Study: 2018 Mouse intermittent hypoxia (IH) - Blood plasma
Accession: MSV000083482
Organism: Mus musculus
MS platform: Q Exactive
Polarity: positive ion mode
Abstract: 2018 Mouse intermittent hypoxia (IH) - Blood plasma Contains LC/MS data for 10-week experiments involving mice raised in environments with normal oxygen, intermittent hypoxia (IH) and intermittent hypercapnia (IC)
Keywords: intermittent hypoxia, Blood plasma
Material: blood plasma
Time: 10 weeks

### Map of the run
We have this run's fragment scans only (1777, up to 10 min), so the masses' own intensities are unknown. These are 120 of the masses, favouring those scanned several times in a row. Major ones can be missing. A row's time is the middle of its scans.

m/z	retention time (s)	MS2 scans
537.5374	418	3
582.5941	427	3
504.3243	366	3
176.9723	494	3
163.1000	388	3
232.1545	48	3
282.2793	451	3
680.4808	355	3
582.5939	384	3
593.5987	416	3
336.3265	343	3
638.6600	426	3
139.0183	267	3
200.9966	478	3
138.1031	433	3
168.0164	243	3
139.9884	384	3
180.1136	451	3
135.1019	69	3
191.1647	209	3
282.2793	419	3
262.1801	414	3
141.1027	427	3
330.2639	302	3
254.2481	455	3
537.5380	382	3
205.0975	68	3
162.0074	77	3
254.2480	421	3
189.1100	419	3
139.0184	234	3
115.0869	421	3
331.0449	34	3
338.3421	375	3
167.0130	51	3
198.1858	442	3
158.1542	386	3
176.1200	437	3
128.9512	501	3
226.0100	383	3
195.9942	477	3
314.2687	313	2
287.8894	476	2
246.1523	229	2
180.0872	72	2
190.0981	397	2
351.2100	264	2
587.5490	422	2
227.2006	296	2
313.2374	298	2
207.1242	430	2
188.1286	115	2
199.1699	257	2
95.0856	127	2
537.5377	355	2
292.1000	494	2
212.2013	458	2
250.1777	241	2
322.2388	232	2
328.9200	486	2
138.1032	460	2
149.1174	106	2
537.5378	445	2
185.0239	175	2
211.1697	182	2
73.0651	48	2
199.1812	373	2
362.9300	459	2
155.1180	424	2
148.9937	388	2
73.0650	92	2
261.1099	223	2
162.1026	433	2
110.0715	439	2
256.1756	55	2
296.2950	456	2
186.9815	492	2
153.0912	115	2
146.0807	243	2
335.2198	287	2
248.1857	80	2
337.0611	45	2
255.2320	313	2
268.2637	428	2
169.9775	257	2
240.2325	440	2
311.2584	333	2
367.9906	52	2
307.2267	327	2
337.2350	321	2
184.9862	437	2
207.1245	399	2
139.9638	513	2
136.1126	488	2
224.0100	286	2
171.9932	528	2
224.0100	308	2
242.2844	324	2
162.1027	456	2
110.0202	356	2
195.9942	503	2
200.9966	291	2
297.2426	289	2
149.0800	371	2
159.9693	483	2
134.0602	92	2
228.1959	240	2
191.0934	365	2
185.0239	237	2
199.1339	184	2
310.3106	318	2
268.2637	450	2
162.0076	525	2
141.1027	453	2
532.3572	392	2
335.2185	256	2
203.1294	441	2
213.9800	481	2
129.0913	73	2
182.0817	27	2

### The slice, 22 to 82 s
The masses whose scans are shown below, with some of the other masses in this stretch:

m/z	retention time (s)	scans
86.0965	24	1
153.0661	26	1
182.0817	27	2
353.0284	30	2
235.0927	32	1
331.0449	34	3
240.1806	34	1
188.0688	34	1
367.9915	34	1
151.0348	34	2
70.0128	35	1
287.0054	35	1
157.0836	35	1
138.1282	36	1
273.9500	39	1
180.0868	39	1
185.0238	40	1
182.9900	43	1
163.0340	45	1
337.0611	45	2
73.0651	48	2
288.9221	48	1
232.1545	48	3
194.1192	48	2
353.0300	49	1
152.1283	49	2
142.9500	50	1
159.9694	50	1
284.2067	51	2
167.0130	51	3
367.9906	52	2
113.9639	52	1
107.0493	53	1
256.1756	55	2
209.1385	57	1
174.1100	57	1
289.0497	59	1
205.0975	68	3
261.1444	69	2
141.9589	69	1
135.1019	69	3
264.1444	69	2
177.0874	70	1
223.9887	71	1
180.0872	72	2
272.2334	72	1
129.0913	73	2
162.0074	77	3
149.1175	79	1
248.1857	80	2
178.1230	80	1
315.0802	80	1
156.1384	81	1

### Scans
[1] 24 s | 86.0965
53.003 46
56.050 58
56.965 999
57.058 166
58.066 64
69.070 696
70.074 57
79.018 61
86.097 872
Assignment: Ion formula C5H12N+; adduct and structure open.

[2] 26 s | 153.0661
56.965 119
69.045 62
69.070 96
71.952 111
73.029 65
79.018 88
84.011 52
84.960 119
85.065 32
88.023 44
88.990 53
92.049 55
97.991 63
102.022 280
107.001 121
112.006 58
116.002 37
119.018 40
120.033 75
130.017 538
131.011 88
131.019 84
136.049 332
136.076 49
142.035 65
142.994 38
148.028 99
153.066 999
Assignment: Tentative composition C7H9N2O2+. The call may need more than this one scan.

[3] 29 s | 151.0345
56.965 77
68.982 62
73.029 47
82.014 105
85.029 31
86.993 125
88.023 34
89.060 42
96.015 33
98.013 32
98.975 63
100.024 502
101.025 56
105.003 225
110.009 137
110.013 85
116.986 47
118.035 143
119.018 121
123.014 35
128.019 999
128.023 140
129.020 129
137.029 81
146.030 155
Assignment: Reads as magnesium adduct ion (MgC5H7N2O2+).

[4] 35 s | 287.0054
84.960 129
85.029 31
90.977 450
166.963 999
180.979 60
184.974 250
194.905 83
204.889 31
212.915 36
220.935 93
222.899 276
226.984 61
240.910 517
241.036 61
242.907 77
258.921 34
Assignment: Likely inorganic or metal-containing ion.

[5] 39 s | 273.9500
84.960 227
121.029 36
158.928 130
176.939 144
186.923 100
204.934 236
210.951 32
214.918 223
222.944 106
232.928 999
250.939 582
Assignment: Likely inorganic or metal-containing ion.

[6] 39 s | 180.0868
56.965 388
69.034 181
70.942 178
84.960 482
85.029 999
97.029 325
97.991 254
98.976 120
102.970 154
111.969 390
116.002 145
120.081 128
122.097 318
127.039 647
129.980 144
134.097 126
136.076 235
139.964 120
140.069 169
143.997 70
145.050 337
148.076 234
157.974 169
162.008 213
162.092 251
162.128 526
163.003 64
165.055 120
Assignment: Ion formula C6H14NO5+; adduct and structure open.

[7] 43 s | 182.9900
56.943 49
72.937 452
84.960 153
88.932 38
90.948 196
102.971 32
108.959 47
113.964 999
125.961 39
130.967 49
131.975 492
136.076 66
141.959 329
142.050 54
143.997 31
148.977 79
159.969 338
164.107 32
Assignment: Likely inorganic or metal-containing ion.

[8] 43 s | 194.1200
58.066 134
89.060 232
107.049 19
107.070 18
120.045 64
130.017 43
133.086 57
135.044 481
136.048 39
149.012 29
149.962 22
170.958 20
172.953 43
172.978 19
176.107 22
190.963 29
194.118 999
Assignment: Likely formula C11H15NO2 ([M+H]+, ion C11H16NO2+).
Annotated peaks:
  58.066 C3H8N+
  120.045 C7H6NO+ (C4H10O lost)
  135.044 C8H7O2+ (C3H9N lost)
  176.107 C11H14NO+ (H2O lost)
  194.118 precursor
Chance of each structure for C11H15NO2 [M+H]+:
  0.20 Butyl 4-aminobenzoate, CCCCOC(=O)c1ccc(N)cc1
  0.04 pentyl pyridine-4-carboxylate, CCCCCOC(=O)c1ccncc1
  0.76 not listed

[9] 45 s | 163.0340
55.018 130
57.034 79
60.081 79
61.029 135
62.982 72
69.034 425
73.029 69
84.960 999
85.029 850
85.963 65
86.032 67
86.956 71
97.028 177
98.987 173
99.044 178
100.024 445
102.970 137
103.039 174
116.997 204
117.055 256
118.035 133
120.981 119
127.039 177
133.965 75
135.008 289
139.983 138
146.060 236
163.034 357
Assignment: By mass alone: 97.028 C5H5O2+, 85.029 C4H5O2+, 61.029 C2H5O2+. Commonly read as 85.029 (the acylcarnitine marker), though other structures fit.

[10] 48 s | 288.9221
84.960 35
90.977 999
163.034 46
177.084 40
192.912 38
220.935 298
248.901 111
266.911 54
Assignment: Likely inorganic or metal-containing ion.

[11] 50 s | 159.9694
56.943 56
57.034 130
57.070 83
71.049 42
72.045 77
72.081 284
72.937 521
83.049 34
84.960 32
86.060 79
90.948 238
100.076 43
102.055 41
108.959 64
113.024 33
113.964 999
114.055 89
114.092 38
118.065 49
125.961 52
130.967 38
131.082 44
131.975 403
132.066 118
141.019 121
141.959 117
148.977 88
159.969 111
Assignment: Likely inorganic or metal-containing ion.

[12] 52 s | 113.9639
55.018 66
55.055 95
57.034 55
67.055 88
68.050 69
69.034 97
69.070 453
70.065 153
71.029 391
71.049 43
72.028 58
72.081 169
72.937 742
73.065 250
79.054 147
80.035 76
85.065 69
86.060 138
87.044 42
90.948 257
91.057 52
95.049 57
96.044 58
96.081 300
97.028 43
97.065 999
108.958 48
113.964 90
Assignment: No confident match or formula.

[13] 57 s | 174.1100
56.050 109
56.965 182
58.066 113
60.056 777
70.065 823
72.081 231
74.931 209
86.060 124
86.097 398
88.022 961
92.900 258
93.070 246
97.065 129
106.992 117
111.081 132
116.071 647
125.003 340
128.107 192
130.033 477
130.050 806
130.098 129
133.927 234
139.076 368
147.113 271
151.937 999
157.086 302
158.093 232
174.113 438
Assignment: Ion formula C6H17NNaO3+; adduct and structure open. Another ion of the same compound would help confirm this.

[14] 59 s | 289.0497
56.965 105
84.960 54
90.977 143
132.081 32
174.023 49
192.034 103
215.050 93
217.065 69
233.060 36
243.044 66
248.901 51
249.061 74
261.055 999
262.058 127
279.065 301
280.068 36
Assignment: Tentative composition C18H9O4+.
Annotated peaks:
  217.065 C16H9O+ (C2O3 lost)
  261.055 C17H9O3+ (CO lost)

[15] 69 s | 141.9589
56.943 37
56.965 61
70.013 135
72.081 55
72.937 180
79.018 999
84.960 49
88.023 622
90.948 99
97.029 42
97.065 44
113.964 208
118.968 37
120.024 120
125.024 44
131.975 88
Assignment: Likely inorganic or metal-containing ion. A better scan would help confirm this.

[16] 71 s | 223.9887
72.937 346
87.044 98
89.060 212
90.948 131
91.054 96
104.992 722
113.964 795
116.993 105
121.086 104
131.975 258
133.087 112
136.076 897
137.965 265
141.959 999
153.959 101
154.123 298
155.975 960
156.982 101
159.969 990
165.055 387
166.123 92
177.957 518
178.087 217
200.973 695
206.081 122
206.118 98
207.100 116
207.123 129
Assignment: Reads as iron adduct ion (FeC7H8N2O3+).

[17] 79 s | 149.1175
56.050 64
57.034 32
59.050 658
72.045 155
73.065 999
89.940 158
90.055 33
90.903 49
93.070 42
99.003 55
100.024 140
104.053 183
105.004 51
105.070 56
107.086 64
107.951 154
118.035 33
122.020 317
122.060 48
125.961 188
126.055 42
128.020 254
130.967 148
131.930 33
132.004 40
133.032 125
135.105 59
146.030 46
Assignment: Likely formula C7H16O3 ([M+H]+, ion C7H17O3+).

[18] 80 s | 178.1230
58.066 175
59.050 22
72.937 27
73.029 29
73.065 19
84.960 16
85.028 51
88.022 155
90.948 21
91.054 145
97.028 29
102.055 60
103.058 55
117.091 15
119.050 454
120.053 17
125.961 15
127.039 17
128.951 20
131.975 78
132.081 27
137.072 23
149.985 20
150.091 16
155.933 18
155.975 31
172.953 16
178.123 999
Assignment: Ion formula C11H16NO+; adduct and structure open. A better scan would help confirm this.
Annotated peaks:
  58.066 C3H8N+
  59.050 C3H7O+
  73.065 C4H9O+
  91.054 C7H7+ (C4H9NO lost)
  119.050 C8H7O+ (C3H9N lost)
  132.081 C9H10N+ (C2H6O lost)
  178.123 precursor
Chance of each structure for C11H16NO [M]+:
  0.36 trimethyl(phenacyl)azanium, C[N+](C)(C)CC(=O)c1ccccc1
  0.13 (2-formylphenyl)methyl-trimethylazanium, C[N+](C)(C)Cc1ccccc1C=O
  0.09 (3-formylphenyl)methyl-trimethylazanium, C[N+](C)(C)Cc1cccc(C=O)c1
  0.03 (4-formylphenyl)methyl-trimethylazanium, C[N+](C)(C)Cc1ccc(C=O)cc1
  0.39 not listed

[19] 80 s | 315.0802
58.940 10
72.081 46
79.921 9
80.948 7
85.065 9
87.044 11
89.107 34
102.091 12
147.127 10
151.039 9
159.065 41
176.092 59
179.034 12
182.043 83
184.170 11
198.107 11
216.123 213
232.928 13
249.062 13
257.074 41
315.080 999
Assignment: Ion formula C10H16N2NaO8+; adduct and structure open. Likely class: Carboxylic acids and derivatives.
Annotated peaks:
  72.081 C4H10N+
  85.065 C5H9O+
  87.044 C4H7O2+
  89.107 C4H13N2+
  102.091 C5H12NO+
  151.039 C8H7O3+
  159.065 C7H11O4+
  176.092 C7H14NO4+
  179.034 C9H7O4+
  182.043 C6H9NNaO4+
  249.062 C9H13O8+ (CH3N2Na lost)
  257.074 C8H14N2NaO6+ (C2H2O2 lost)
  315.080 precursor

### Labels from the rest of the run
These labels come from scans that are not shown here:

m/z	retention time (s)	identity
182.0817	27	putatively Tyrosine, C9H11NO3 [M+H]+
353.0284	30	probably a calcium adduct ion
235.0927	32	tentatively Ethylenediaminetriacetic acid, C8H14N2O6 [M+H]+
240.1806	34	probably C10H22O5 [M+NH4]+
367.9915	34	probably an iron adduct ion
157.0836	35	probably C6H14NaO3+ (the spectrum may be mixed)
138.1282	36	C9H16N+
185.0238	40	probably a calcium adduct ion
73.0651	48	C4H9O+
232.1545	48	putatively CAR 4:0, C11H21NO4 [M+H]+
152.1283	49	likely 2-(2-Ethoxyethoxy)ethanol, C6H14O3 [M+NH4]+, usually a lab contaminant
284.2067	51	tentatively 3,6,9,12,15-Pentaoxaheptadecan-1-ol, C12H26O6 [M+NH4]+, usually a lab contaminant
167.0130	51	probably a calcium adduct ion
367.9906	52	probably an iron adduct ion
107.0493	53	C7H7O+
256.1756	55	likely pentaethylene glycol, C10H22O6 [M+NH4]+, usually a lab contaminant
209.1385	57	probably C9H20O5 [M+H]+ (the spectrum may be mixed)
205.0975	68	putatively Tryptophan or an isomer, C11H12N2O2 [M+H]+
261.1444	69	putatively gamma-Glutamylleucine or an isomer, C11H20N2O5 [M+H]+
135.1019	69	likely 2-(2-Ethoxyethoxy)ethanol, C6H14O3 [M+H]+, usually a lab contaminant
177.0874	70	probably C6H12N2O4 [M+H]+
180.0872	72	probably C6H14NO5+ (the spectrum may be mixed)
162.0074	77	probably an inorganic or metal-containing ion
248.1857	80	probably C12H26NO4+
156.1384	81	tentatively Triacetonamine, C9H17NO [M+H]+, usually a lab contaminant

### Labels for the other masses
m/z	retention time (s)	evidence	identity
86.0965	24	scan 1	probably C5H12N+
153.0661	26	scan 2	tentatively C7H9N2O2+
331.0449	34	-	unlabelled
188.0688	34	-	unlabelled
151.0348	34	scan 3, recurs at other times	probably a magnesium adduct ion (perhaps background, or a peak's tail)
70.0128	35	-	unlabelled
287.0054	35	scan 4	probably an inorganic or metal-containing ion
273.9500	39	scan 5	probably an inorganic or metal-containing ion
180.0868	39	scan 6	probably C6H14NO5+
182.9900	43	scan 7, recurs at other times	probably an inorganic or metal-containing ion (perhaps background, or a peak's tail)
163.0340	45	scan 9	unlabelled
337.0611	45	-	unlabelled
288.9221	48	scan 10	probably an inorganic or metal-containing ion
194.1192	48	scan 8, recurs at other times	probably C11H15NO2 [M+H]+ (perhaps background, or a peak's tail)
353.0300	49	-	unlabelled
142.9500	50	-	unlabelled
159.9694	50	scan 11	probably an inorganic or metal-containing ion
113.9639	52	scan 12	unlabelled
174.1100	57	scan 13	probably C6H17NNaO3+
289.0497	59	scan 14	tentatively C18H9O4+
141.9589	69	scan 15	probably an inorganic or metal-containing ion
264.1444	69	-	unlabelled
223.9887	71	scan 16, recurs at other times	probably an iron adduct ion (perhaps background, or a peak's tail)
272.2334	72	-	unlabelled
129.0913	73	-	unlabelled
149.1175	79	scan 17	probably C7H16O3 [M+H]+
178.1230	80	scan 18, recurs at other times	probably C11H16NO+ (perhaps background, or a peak's tail)
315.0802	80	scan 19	C10H16N2NaO8+